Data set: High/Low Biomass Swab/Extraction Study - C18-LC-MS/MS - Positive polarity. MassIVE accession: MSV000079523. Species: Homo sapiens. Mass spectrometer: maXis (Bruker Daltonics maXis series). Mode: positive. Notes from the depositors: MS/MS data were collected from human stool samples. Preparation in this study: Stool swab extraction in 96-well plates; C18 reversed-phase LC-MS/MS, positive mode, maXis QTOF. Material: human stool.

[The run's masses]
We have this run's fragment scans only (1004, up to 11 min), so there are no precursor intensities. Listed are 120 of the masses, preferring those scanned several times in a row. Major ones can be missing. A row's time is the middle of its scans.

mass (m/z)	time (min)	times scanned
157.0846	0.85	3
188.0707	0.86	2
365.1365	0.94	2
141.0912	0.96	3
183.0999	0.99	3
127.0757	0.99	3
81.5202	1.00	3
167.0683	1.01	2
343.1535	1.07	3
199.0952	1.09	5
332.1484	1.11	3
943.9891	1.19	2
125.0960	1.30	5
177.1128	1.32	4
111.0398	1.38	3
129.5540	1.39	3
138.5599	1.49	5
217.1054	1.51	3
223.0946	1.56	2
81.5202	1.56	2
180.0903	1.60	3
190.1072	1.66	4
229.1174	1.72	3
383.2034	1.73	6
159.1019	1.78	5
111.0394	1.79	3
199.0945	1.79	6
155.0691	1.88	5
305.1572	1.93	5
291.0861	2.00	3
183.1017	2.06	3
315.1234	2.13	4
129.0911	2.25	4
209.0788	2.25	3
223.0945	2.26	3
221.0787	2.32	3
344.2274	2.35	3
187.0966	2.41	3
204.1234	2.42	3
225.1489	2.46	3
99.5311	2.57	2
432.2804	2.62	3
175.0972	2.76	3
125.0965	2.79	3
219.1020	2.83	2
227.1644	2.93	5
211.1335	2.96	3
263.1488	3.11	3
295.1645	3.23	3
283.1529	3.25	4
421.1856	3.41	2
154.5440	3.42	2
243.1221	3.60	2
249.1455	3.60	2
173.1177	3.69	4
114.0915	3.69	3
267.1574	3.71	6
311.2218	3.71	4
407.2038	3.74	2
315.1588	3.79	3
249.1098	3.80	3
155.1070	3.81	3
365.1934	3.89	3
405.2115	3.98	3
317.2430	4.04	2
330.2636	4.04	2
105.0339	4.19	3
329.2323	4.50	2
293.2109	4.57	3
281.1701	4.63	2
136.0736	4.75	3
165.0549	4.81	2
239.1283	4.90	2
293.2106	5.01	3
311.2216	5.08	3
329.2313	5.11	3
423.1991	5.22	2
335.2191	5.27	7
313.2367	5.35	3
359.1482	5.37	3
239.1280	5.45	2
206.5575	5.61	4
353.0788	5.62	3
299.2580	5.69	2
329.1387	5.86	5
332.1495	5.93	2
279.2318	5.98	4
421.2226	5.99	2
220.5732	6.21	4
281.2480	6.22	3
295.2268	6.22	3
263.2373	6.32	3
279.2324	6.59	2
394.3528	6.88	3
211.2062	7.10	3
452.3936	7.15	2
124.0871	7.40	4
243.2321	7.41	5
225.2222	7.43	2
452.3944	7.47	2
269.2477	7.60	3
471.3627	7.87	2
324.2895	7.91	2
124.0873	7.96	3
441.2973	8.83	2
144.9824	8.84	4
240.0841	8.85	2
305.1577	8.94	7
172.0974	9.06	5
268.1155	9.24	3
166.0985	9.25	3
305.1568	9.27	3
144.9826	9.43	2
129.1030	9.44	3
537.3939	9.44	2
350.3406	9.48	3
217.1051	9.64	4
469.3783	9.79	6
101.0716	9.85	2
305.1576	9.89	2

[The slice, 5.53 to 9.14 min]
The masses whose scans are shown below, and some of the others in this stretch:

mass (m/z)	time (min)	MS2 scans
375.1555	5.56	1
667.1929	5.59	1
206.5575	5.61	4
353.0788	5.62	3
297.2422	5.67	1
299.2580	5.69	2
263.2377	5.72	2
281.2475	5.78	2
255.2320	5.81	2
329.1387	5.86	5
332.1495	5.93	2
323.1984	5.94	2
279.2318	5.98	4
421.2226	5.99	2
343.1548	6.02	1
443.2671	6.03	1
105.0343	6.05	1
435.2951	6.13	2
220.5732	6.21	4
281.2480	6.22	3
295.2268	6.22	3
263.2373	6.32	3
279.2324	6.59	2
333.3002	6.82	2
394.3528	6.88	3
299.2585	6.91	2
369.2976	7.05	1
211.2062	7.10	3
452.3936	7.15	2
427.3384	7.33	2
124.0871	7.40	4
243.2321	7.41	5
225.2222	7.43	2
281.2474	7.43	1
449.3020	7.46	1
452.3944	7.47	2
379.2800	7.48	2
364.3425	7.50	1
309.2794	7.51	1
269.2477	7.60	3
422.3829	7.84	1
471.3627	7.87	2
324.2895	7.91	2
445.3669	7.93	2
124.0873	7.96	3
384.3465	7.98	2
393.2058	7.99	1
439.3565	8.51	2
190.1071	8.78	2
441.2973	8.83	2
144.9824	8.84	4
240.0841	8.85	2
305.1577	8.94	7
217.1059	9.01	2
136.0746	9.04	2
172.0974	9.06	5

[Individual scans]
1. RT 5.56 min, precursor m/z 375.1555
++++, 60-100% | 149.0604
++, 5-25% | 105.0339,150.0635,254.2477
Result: Ranked ion formulas (unconfirmed): C19H23N2O6+, score 0.52. If right, neutral C19H22N2O6, [M+H]+. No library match.

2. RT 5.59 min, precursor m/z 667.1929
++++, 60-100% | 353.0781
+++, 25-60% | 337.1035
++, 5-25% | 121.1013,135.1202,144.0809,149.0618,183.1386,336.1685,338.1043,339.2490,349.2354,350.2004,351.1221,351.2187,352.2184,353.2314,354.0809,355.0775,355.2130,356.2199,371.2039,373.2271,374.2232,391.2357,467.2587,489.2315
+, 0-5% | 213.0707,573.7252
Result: Fragments with one fitting formula: 144.0809 C10H10N+, 121.1013 C9H13+. Formula: undetermined. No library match.

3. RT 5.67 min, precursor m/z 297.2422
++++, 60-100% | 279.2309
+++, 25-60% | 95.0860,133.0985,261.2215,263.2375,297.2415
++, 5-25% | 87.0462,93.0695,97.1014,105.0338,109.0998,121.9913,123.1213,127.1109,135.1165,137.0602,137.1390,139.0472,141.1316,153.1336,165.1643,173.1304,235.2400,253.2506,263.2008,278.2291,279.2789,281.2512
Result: Fragment formulas: 279.2309 C18H31O2+, 261.2215 C18H29O+, 253.2506 C17H33O+, 135.1165 C10H15+, 127.1109 C8H15O+, 95.0860 C7H11+. The ion is C18H33O3+. Confidence 0.98.

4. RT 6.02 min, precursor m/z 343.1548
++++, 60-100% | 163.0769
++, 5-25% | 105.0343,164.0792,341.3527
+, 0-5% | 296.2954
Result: Fragments: 163.0769 C10H11O2+, 105.0343 C7H5O+. Likely Di(propylene glycol) dibenzoate, CC(COCC(C)OC(=O)c1ccccc1)OC(=O)c1ccccc1 or a close isomer (C20H22O5, [M+H]+). Confidence 0.84. Likely class: Benzene and substituted derivatives.
Ranked candidates for C20H22O5 [M+H]+:
Di(propylene glycol) dibenzoate, CC(COCC(C)OC(=O)c1ccccc1)OC(=O)c1ccccc1 (0.33)
2-(2-benzoyloxypropoxy)propyl benzoate, CC(COC(=O)c1ccccc1)OCC(C)OC(=O)c1ccccc1 (0.11)
3-(3-benzoyloxypropoxy)propyl benzoate, O=C(OCCCOCCCOC(=O)c1ccccc1)c1ccccc1 (0.10)
2-(1-benzoyloxypropan-2-yloxy)propyl benzoate, CC(COC(=O)c1ccccc1)OC(C)COC(=O)c1ccccc1 (0.09)
not listed (0.37)

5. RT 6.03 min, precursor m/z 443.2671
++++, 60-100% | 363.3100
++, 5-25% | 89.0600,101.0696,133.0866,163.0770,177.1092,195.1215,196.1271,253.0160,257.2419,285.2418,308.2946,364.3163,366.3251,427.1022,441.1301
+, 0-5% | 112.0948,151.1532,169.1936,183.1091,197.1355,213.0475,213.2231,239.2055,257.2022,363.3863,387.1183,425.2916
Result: Neutral losses: SO3 to 363.3100. Tentatively CCCCCCCCCCCCOCCOCCOCCOCCOS(=O)(=O)O or a related isomer (C20H42O8S, [M+H]+). Confidence 0.69.

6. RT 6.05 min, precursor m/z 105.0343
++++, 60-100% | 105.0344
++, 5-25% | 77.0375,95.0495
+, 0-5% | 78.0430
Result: Ion C7H5O+, likely [M+H]+ of C7H4O; structure open.

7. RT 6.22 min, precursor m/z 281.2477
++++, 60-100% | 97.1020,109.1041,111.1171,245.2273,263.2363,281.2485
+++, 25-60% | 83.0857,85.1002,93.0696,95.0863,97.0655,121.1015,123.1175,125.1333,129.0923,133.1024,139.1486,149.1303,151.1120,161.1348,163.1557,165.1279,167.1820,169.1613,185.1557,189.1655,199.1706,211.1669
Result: Fragments: 263.2363 C18H31O+, 245.2273 C18H29+, 111.1171 C8H15+, 97.1020 C7H13+. The ion is C18H33O2+. Confidence 1.00.

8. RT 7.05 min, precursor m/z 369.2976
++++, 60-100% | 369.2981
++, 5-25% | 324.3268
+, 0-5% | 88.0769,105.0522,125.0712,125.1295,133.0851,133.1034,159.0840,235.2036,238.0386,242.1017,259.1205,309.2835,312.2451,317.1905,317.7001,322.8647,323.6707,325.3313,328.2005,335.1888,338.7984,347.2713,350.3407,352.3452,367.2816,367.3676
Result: Fragments with one fitting formula: 88.0769 C4H10NO+. Formula: undetermined. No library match.

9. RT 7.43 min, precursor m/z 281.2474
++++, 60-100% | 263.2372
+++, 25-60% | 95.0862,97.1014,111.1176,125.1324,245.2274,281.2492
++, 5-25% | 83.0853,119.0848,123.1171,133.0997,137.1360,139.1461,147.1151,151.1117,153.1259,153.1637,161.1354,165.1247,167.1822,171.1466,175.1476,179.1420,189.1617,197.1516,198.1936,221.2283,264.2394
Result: The ion is C18H33O2+. Confidence 1.00.

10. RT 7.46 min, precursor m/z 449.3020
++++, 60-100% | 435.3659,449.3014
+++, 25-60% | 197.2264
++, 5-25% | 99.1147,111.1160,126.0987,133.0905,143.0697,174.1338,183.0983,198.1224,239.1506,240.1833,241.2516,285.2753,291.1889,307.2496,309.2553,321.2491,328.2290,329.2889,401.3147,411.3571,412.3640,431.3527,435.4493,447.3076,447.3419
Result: Fragments with one fitting formula: 111.1160 C8H15+. Formula: undetermined. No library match.

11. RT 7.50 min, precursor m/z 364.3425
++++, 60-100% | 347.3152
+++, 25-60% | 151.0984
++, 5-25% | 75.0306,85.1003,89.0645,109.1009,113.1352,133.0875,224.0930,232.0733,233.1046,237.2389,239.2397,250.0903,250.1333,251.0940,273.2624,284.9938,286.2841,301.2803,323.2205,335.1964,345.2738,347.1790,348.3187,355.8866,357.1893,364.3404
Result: Neutral losses: NH3 to 347.3152. Fragments with one fitting formula: 85.1003 C6H13+. Formula: undetermined. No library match.

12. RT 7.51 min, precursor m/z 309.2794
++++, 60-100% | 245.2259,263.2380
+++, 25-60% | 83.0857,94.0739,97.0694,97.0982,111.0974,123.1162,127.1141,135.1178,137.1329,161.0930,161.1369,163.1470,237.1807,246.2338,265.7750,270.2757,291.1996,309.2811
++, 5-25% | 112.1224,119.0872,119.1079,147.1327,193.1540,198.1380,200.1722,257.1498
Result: Neutral losses: C2H6O to 263.2380. Assigned product ions: 263.2380 C18H31O+, 245.2259 C18H29+. Ion formula probably C20H37O2+. Much of the strong signal is not assigned to this ion.

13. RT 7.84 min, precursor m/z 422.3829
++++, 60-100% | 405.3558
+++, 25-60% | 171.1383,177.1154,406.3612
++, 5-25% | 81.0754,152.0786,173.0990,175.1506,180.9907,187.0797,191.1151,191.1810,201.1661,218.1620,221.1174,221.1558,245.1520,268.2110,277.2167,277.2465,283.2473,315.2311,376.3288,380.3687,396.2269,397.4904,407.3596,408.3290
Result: Neutral losses: NH3 to 405.3558. Ranked ion formulas (unconfirmed): C30H48N+, score 0.08. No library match.

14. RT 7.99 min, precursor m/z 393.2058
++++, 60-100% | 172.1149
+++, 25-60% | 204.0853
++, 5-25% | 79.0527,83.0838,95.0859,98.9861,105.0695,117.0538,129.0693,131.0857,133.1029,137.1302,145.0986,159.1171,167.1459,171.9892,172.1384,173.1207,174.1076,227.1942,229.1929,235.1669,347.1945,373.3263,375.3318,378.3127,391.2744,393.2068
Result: Fragments with one fitting formula: 159.1171 C12H15+, 131.0857 C10H11+, 117.0538 C5H9O3+, 95.0859 C7H11+. Formula: undetermined. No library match.

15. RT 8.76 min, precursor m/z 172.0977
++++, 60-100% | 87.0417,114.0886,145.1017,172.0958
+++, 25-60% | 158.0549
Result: Ion formula probably C8H14NO3+. A better scan would help confirm this.

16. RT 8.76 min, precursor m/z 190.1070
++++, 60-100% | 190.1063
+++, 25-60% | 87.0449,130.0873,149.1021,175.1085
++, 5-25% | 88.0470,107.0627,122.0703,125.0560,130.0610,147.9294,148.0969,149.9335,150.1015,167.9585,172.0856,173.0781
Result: Neutral losses: C2H2O to 148.0969. Ion formula probably C8H16NO4+.

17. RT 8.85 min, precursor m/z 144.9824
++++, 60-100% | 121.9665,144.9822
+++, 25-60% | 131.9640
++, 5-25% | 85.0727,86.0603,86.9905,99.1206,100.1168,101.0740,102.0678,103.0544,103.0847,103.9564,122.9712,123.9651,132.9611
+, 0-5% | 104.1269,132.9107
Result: Likely inorganic or metal-containing ion. Confidence 0.80.

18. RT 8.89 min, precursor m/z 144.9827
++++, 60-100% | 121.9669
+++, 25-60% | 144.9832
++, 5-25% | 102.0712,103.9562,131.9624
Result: Likely iron adduct ion: FeC3H7NO2+. Confidence 0.95.

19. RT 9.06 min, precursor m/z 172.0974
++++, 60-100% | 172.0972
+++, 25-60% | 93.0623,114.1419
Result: The ion is C8H14NO3+. A better scan would help confirm this.

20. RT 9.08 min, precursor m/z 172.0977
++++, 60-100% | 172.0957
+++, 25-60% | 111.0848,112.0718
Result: The ion is C8H14NO3+. A better scan would help confirm this.

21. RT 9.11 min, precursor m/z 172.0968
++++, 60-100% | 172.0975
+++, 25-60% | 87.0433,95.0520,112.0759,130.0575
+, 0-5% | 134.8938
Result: Neutral losses: C2H4O2 to 112.0759. Fragments: 112.0759 C6H10NO+, 87.0433 C4H7O2+. Ion C8H14NO3+, likely [M+H]+ of C8H13NO3; structure open. Confidence 0.75.
Ranked candidates:
[(3S,4R)-4-methyl-6-oxopiperidin-3-yl] acetate, CC(=O)OC1CNC(=O)CC1C as [M+H]+ (0.09)
N-(3,6-dihydroxy-2-methyloxan-4-yl)acetamide, CC(=O)NC1CC(O)OC(C)C1O as [M+H-H2O]+ (0.07)
Pestalotiopamide A, CC(=O)OCCC(C)=CC(N)=O as [M+H]+ (0.05)
not listed (0.79)

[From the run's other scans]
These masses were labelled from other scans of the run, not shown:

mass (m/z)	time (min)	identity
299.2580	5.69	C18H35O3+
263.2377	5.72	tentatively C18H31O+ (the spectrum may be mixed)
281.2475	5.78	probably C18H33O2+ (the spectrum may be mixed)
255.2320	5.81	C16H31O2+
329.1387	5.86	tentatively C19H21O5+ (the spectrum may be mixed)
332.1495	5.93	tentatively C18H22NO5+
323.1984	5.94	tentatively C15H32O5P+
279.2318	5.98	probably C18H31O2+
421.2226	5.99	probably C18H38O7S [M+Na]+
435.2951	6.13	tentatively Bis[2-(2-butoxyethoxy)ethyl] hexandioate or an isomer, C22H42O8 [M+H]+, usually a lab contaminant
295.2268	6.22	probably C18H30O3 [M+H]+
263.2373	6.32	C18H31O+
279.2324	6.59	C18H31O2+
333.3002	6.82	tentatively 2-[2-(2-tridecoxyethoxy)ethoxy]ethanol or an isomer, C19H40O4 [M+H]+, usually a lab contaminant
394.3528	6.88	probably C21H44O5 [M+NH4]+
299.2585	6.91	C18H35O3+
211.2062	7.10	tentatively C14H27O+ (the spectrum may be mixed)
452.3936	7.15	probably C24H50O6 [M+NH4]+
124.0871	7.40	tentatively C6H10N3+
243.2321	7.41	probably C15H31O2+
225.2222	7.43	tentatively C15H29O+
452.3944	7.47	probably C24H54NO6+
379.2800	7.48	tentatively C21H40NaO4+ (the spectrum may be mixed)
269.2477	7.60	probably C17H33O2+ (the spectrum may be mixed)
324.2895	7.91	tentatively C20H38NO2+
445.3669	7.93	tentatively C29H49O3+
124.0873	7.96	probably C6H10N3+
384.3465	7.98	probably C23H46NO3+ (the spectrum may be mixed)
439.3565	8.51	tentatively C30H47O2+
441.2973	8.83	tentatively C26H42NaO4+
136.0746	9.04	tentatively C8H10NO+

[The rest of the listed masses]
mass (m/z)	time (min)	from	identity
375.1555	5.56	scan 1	unassigned
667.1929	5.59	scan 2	unassigned
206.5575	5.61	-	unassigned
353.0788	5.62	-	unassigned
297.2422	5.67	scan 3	C18H33O3+
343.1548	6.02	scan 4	likely Di(propylene glycol) dibenzoate or an isomer, C20H22O5 [M+H]+, usually a lab contaminant
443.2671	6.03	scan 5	tentatively CCCCCCCCCCCCOCCOCCOCCOCCOS(=O)(=O)O or an isomer, C20H42O8S [M+H]+, usually a lab contaminant
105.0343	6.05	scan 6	probably C7H4O [M+H]+
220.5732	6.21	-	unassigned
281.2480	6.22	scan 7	C18H33O2+
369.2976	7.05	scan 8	unassigned
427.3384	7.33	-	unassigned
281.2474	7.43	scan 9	C18H33O2+
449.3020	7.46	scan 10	unassigned
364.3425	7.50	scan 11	unassigned
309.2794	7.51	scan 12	tentatively C20H37O2+ (the spectrum may be mixed)
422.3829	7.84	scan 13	unassigned
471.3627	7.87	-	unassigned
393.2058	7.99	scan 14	unassigned
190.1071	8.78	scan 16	tentatively C8H16NO4+
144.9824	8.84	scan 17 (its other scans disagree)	probably an inorganic or metal-containing ion
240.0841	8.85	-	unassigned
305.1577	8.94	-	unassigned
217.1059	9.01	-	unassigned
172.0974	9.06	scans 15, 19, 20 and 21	probably C8H13NO3 [M+H]+